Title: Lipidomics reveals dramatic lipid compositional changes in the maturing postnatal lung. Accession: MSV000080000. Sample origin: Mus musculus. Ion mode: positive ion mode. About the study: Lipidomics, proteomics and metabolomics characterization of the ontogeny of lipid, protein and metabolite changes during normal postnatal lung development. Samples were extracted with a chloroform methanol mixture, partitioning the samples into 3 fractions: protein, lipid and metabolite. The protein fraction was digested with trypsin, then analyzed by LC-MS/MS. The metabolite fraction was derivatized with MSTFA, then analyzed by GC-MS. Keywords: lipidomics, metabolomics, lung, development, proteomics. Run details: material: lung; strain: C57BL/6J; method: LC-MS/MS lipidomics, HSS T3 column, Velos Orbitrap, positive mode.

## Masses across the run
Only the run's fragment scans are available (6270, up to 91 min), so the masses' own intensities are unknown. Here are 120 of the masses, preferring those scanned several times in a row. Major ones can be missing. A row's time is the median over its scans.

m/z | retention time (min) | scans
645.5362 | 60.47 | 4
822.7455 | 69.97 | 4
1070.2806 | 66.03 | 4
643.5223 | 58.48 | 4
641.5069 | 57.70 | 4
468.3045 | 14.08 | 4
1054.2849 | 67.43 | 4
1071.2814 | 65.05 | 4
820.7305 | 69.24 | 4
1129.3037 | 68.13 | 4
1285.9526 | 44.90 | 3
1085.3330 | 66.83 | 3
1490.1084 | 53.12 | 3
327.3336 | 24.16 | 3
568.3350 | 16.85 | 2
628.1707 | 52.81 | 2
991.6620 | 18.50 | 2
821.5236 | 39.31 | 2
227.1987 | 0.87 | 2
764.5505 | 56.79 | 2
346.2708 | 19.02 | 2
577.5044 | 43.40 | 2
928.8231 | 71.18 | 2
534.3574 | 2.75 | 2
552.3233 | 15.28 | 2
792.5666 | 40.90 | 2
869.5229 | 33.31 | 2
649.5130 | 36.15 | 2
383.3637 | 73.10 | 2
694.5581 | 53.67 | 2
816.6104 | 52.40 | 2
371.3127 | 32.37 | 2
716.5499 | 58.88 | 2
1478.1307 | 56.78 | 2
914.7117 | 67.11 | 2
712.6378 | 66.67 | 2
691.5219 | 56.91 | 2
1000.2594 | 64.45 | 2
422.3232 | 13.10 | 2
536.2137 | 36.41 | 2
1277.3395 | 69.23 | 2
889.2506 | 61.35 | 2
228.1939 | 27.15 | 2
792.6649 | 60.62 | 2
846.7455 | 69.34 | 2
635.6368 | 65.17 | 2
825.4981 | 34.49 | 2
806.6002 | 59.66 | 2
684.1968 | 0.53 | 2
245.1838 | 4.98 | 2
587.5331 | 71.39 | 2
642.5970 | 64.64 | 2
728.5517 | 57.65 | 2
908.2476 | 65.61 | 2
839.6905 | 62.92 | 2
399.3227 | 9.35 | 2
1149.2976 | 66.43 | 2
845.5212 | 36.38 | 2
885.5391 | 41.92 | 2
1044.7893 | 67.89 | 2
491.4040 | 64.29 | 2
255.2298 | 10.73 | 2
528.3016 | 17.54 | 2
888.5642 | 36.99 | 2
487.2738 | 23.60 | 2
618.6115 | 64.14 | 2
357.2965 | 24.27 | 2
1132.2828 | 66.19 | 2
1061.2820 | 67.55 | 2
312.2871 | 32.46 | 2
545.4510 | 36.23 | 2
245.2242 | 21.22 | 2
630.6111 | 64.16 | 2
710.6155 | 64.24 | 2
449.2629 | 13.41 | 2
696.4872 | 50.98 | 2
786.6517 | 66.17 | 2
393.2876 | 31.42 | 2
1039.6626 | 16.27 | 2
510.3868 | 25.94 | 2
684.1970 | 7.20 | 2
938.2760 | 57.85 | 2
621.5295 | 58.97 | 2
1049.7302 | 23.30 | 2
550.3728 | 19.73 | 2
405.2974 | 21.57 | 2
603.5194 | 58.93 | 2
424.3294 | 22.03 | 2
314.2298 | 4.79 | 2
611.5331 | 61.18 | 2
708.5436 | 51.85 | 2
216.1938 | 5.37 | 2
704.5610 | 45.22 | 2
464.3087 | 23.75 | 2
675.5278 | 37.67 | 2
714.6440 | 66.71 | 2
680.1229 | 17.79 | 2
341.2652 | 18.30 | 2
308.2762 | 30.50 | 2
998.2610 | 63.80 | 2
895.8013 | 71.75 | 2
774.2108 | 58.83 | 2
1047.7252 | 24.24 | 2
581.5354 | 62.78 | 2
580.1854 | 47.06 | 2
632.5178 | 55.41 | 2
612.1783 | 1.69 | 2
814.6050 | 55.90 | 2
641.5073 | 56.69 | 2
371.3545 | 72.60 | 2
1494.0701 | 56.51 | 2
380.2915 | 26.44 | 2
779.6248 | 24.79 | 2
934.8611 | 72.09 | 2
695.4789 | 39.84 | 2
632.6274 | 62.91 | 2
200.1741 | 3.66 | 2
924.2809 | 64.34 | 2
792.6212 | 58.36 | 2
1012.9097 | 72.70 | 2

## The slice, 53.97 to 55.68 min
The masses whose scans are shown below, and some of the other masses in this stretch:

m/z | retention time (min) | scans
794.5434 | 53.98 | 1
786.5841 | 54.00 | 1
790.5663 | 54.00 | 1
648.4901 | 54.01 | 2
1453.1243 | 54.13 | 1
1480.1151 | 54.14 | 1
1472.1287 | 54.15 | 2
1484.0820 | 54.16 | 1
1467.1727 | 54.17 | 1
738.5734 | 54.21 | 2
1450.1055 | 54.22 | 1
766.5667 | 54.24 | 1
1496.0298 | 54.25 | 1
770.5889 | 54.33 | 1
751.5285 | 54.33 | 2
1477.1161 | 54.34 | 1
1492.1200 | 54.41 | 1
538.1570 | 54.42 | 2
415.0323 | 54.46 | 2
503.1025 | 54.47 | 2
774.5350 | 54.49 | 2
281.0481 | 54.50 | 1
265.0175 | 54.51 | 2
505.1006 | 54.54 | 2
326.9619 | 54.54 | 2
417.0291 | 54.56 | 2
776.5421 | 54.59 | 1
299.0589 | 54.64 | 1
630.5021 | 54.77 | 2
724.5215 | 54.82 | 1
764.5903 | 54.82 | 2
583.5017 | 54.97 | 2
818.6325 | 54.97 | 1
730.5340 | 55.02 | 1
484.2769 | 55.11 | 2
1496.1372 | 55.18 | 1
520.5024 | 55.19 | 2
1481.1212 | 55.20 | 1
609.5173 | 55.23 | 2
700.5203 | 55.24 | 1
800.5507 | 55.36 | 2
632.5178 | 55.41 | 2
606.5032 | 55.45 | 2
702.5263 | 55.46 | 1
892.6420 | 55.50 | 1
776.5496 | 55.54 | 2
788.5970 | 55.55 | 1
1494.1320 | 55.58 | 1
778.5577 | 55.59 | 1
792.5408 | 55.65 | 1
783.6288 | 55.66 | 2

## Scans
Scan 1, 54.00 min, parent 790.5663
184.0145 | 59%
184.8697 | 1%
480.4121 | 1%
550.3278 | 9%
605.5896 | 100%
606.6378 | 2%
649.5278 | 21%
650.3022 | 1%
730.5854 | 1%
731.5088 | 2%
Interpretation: Tentative composition C46H81NO7P+.

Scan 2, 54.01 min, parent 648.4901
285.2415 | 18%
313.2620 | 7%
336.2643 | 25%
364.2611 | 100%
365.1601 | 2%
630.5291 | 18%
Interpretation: Ion formula C35H71NO7P+; adduct and structure open. This scan alone may not settle the call.

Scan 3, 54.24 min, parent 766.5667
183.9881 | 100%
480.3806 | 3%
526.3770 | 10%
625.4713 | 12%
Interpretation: Tentative composition C44H81NO7P+.

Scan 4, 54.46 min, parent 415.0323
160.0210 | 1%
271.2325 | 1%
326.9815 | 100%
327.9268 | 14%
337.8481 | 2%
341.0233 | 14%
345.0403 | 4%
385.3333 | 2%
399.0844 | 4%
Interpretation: Reads as inorganic or metal-containing ion. Estimated probability 0.80.

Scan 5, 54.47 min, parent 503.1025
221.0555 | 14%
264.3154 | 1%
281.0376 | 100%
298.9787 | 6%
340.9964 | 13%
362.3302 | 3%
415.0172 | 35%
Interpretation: Reads as siloxane background ion. This scan alone may not settle the call. Estimated probability 0.93.

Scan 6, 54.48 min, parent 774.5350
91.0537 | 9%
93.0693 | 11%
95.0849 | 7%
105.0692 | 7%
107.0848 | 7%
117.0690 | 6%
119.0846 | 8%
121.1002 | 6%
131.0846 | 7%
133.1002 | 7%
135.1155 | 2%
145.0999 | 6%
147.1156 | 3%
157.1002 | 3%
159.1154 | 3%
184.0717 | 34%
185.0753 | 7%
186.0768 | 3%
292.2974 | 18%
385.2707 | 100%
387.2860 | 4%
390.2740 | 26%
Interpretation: Ion formula C45H77NO7P+; adduct and structure open. Estimated probability 1.00.
Assigned peaks: 91.0537: C7H7+ | 93.0693: C7H9+ | 95.0849: C7H11+ | 105.0692: C8H9+ | 107.0848: C8H11+ | 117.0690: C9H9+ | 119.0846: C9H11+ | 121.1002: C9H13+ | 131.0846: C10H11+ | 133.1002: C10H13+ | 145.0999: C11H13+ | 184.0717: C5H15NO4P+ | 292.2974: C20H38N+ | 385.2707: C25H37O3+ | 390.2740: C20H41NO4P+

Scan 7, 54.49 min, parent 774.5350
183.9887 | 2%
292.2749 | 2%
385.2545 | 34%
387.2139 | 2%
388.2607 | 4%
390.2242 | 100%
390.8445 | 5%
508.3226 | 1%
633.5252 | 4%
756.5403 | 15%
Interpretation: Tentative composition C45H77NO7P+.

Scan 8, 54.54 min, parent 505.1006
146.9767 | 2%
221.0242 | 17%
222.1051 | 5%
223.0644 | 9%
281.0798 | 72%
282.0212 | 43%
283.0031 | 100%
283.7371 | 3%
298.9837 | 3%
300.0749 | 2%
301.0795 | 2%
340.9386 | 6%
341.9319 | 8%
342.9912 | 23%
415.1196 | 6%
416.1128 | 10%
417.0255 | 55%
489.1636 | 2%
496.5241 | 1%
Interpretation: Reads as siloxane background ion. This scan alone may not settle the call. Estimated probability 0.93.

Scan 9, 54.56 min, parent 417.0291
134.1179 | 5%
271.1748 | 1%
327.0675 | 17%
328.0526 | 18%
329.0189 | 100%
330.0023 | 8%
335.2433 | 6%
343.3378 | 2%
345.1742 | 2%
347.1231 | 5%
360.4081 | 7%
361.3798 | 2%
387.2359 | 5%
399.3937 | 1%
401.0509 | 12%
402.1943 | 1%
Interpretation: Reads as inorganic or metal-containing ion. This scan alone may not settle the call. Estimated probability 0.78.

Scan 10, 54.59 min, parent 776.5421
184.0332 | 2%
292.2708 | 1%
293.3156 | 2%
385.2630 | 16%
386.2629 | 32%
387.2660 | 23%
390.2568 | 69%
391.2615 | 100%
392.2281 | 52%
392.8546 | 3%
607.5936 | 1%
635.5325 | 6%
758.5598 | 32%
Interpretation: Tentative composition C45H77NO7P+. What was isolated is the M+2 isotope of that ion. Estimated probability 0.76.

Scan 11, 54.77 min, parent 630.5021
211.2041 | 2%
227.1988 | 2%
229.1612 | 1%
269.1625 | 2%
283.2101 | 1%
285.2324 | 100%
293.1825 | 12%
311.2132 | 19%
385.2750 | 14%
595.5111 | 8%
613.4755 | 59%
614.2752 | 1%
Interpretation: Ion formula C39H68NO5+; adduct and structure open. This scan alone may not settle the call.

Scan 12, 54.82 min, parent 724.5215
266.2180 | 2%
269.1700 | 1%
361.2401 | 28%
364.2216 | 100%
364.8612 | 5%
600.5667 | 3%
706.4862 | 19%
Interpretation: Tentative composition C41H75NO7P+. Estimated probability 0.81. Class: Glycerophospholipids. This scan alone may not settle the call.
Assigned peaks: 364.2216: C17H35NO5P+ | 706.4862: C41H71O7P+•

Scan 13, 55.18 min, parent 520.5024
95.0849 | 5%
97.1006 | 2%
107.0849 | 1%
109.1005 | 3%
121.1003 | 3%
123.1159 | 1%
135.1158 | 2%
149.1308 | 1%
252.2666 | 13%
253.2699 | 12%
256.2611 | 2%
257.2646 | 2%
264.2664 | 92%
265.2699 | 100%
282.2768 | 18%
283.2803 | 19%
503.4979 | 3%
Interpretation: ceramide; Cer 18:1;O2/16:0; C34H67NO3; [M+H-H2O]+.
Assigned peaks: 95.0849: C7H11+ | 252.2666: C17H34N+ | 264.2664: C18H34N+ | 282.2768: C18H36NO+

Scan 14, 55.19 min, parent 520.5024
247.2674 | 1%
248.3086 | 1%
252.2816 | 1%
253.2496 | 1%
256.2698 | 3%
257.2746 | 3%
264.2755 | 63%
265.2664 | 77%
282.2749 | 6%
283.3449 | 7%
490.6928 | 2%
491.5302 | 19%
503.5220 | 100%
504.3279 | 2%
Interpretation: Ion formula C34H66NO2+; adduct and structure open. This scan alone may not settle the call. Much of the strong signal is not assigned to this ion.

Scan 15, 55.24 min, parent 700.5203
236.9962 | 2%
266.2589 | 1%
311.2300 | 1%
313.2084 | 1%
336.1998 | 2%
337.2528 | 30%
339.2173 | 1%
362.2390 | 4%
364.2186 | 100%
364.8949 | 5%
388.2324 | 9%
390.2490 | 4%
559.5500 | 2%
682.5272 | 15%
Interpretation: Ion formula C39H75NO7P+; adduct and structure open. This scan alone may not settle the call.

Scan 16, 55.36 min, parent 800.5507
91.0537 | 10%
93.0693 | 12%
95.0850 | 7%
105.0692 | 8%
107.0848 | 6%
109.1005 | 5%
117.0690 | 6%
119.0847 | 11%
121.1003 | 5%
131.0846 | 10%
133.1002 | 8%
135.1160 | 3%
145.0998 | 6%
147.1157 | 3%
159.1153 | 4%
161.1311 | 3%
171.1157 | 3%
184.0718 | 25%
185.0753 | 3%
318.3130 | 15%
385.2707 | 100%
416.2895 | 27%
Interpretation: Tentative composition C47H79NO7P+. Estimated probability 0.80.
Assigned peaks: 91.0537: C7H7+ | 93.0693: C7H9+ | 95.0850: C7H11+ | 105.0692: C8H9+ | 107.0848: C8H11+ | 109.1005: C8H13+ | 117.0690: C9H9+ | 119.0847: C9H11+ | 121.1003: C9H13+ | 131.0846: C10H11+ | 133.1002: C10H13+ | 145.0998: C11H13+ | 159.1153: C12H15+ | 184.0718: C5H15NO4P+ | 318.3130: C22H40N+ | 385.2707: C25H37O3+ | 416.2895: C22H43NO4P+

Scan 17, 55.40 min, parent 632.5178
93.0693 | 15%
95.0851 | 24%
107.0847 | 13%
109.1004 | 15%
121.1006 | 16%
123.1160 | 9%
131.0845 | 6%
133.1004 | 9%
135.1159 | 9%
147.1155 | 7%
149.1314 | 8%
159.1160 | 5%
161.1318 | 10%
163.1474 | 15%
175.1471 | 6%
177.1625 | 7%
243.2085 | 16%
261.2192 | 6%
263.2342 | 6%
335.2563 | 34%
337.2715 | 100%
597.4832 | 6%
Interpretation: The fragments point to diacylglycerol: DG 18:2_18:3, C39H66O5, [M+NH4]+. Double-bond positions are not determined.
Assigned peaks: 93.0693: C7H9+ | 95.0851: C7H11+ | 107.0847: C8H11+ | 109.1004: C8H13+ | 121.1006: C9H13+ | 123.1160: C9H15+ | 131.0845: C10H11+ | 133.1004: C10H13+ | 135.1159: C10H15+ | 147.1155: C11H15+ | 149.1314: C11H17+ | 159.1160: C12H15+ | 161.1318: C12H17+ | 163.1474: C12H19+ | 175.1471: C13H19+ | 177.1625: C13H21+ | 243.2085: C18H27+ | 261.2192: C18H29O+ | 263.2342: C18H31O+ | 335.2563: C21H35O3+ | 337.2715: C21H37O3+ | 597.4832: C39H65O4+ (H2O + NH3 lost)

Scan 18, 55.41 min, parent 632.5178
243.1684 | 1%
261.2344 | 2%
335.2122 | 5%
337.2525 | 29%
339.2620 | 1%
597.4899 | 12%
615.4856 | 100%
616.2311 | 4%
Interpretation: Ion formula C39H70NO5+; adduct and structure open. This scan alone may not settle the call.

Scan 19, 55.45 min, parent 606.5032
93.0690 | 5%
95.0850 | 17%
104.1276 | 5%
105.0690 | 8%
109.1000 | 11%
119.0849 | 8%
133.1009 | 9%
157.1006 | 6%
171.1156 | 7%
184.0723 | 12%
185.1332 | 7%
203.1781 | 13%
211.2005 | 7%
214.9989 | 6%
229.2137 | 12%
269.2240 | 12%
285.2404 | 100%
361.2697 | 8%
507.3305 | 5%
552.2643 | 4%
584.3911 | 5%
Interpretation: Likely formula C37H64O5 ([M+NH4]+, ion C37H68NO5+). Estimated probability 0.97. Class: Glycerolipids.
Assigned peaks: 93.0690: C7H9+ | 95.0850: C7H11+ | 105.0690: C8H9+ | 109.1000: C8H13+ | 119.0849: C9H11+ | 133.1009: C10H13+ | 157.1006: C12H13+ | 171.1156: C13H15+ | 203.1781: C15H23+ | 229.2137: C14H29O2+ | 269.2240: C20H29+ | 285.2404: C17H33O3+

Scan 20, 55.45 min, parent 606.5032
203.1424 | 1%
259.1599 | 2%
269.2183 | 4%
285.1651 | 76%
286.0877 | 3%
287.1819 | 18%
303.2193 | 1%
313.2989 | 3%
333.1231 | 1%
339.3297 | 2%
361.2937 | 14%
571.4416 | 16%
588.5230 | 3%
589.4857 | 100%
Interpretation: Tentative composition C37H68NO5+.

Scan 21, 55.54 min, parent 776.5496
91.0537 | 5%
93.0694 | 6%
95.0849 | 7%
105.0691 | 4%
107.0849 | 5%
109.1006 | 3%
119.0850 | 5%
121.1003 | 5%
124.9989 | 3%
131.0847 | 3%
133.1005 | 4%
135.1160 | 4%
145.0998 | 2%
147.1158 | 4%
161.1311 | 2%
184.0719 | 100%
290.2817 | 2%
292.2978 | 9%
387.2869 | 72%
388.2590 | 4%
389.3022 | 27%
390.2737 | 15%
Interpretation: Ion formula C45H79NO7P+; adduct and structure open. Estimated probability 1.00. Class: Glycerophospholipids.
Assigned peaks: 91.0537: C7H7+ | 93.0694: C7H9+ | 95.0849: C7H11+ | 107.0849: C8H11+ | 119.0850: C9H11+ | 121.1003: C9H13+ | 133.1005: C10H13+ | 184.0719: C5H15NO4P+ | 292.2978: C20H38N+ | 387.2869: C25H39O3+ | 389.3022: C25H41O3+ | 390.2737: C20H41NO4P+

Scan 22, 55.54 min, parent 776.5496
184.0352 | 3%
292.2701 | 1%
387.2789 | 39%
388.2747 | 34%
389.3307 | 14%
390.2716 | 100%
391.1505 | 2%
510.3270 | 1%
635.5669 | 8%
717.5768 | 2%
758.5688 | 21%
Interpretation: Ion formula C45H79NO7P+; adduct and structure open.

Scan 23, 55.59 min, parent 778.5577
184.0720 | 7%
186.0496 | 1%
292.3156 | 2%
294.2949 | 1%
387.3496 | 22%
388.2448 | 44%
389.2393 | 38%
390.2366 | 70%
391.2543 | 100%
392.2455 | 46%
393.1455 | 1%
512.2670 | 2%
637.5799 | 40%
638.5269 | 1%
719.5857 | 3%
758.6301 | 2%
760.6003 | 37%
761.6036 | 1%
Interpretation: Tentative composition C45H79NO7P+. What was isolated is the M+2 isotope of that ion. Estimated probability 0.88.

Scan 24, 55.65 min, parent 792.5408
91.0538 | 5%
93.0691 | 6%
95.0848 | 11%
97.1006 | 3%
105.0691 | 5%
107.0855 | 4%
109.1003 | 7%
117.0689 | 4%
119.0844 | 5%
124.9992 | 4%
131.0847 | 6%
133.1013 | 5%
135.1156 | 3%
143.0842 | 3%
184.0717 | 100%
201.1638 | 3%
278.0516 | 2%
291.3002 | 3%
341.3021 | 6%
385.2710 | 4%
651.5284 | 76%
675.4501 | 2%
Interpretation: By mass alone: 131.0847 C10H11+, 119.0844 C9H11+, 109.1003 C8H13+, 95.0848 C7H11+, 93.0691 C7H9+, 91.0538 C7H7+.

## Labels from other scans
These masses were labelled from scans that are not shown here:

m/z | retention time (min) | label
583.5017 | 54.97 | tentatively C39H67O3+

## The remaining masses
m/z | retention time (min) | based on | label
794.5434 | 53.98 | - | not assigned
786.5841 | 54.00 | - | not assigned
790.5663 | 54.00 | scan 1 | tentatively C46H81NO7P+
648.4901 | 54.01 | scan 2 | probably C35H71NO7P+
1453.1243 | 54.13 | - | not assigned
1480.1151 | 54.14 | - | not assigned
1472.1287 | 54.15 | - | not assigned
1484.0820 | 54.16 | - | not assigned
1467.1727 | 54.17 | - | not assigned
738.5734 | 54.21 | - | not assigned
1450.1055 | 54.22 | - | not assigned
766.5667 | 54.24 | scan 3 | tentatively C44H81NO7P+
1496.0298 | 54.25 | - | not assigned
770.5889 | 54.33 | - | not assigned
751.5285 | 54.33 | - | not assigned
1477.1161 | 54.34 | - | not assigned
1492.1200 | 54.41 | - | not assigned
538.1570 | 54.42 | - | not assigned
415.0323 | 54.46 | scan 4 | probably an inorganic or metal-containing ion
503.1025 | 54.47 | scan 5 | probably a siloxane background ion
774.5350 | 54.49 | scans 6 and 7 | C45H77NO7P+
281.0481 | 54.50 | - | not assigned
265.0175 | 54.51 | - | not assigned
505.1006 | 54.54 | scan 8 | probably a siloxane background ion
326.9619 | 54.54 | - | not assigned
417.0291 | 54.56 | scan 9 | probably an inorganic or metal-containing ion
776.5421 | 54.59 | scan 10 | perhaps an isotope peak of C45H77NO7P+
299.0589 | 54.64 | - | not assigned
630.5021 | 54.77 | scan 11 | probably C39H68NO5+
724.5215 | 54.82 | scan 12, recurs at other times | tentatively C41H75NO7P+ (perhaps background, or a peak's tail)
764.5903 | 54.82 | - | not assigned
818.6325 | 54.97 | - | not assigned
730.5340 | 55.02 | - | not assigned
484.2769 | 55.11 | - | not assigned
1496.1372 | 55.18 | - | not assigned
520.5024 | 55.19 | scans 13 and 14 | Cer 18:1;O2/16:0, C34H67NO3 [M+H-H2O]+
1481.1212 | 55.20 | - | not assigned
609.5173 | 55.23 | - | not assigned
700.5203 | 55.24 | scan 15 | probably C39H75NO7P+
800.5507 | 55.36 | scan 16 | tentatively C47H79NO7P+
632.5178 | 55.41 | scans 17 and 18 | DG 18:2_18:3, C39H66O5 [M+NH4]+
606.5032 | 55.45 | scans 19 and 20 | probably C37H64O5 [M+NH4]+
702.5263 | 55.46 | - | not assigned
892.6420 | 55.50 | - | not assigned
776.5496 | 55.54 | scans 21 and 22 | C45H79NO7P+
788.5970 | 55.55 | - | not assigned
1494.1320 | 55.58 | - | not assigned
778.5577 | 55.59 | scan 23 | perhaps an isotope peak of C45H79NO7P+
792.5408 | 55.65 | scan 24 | not assigned
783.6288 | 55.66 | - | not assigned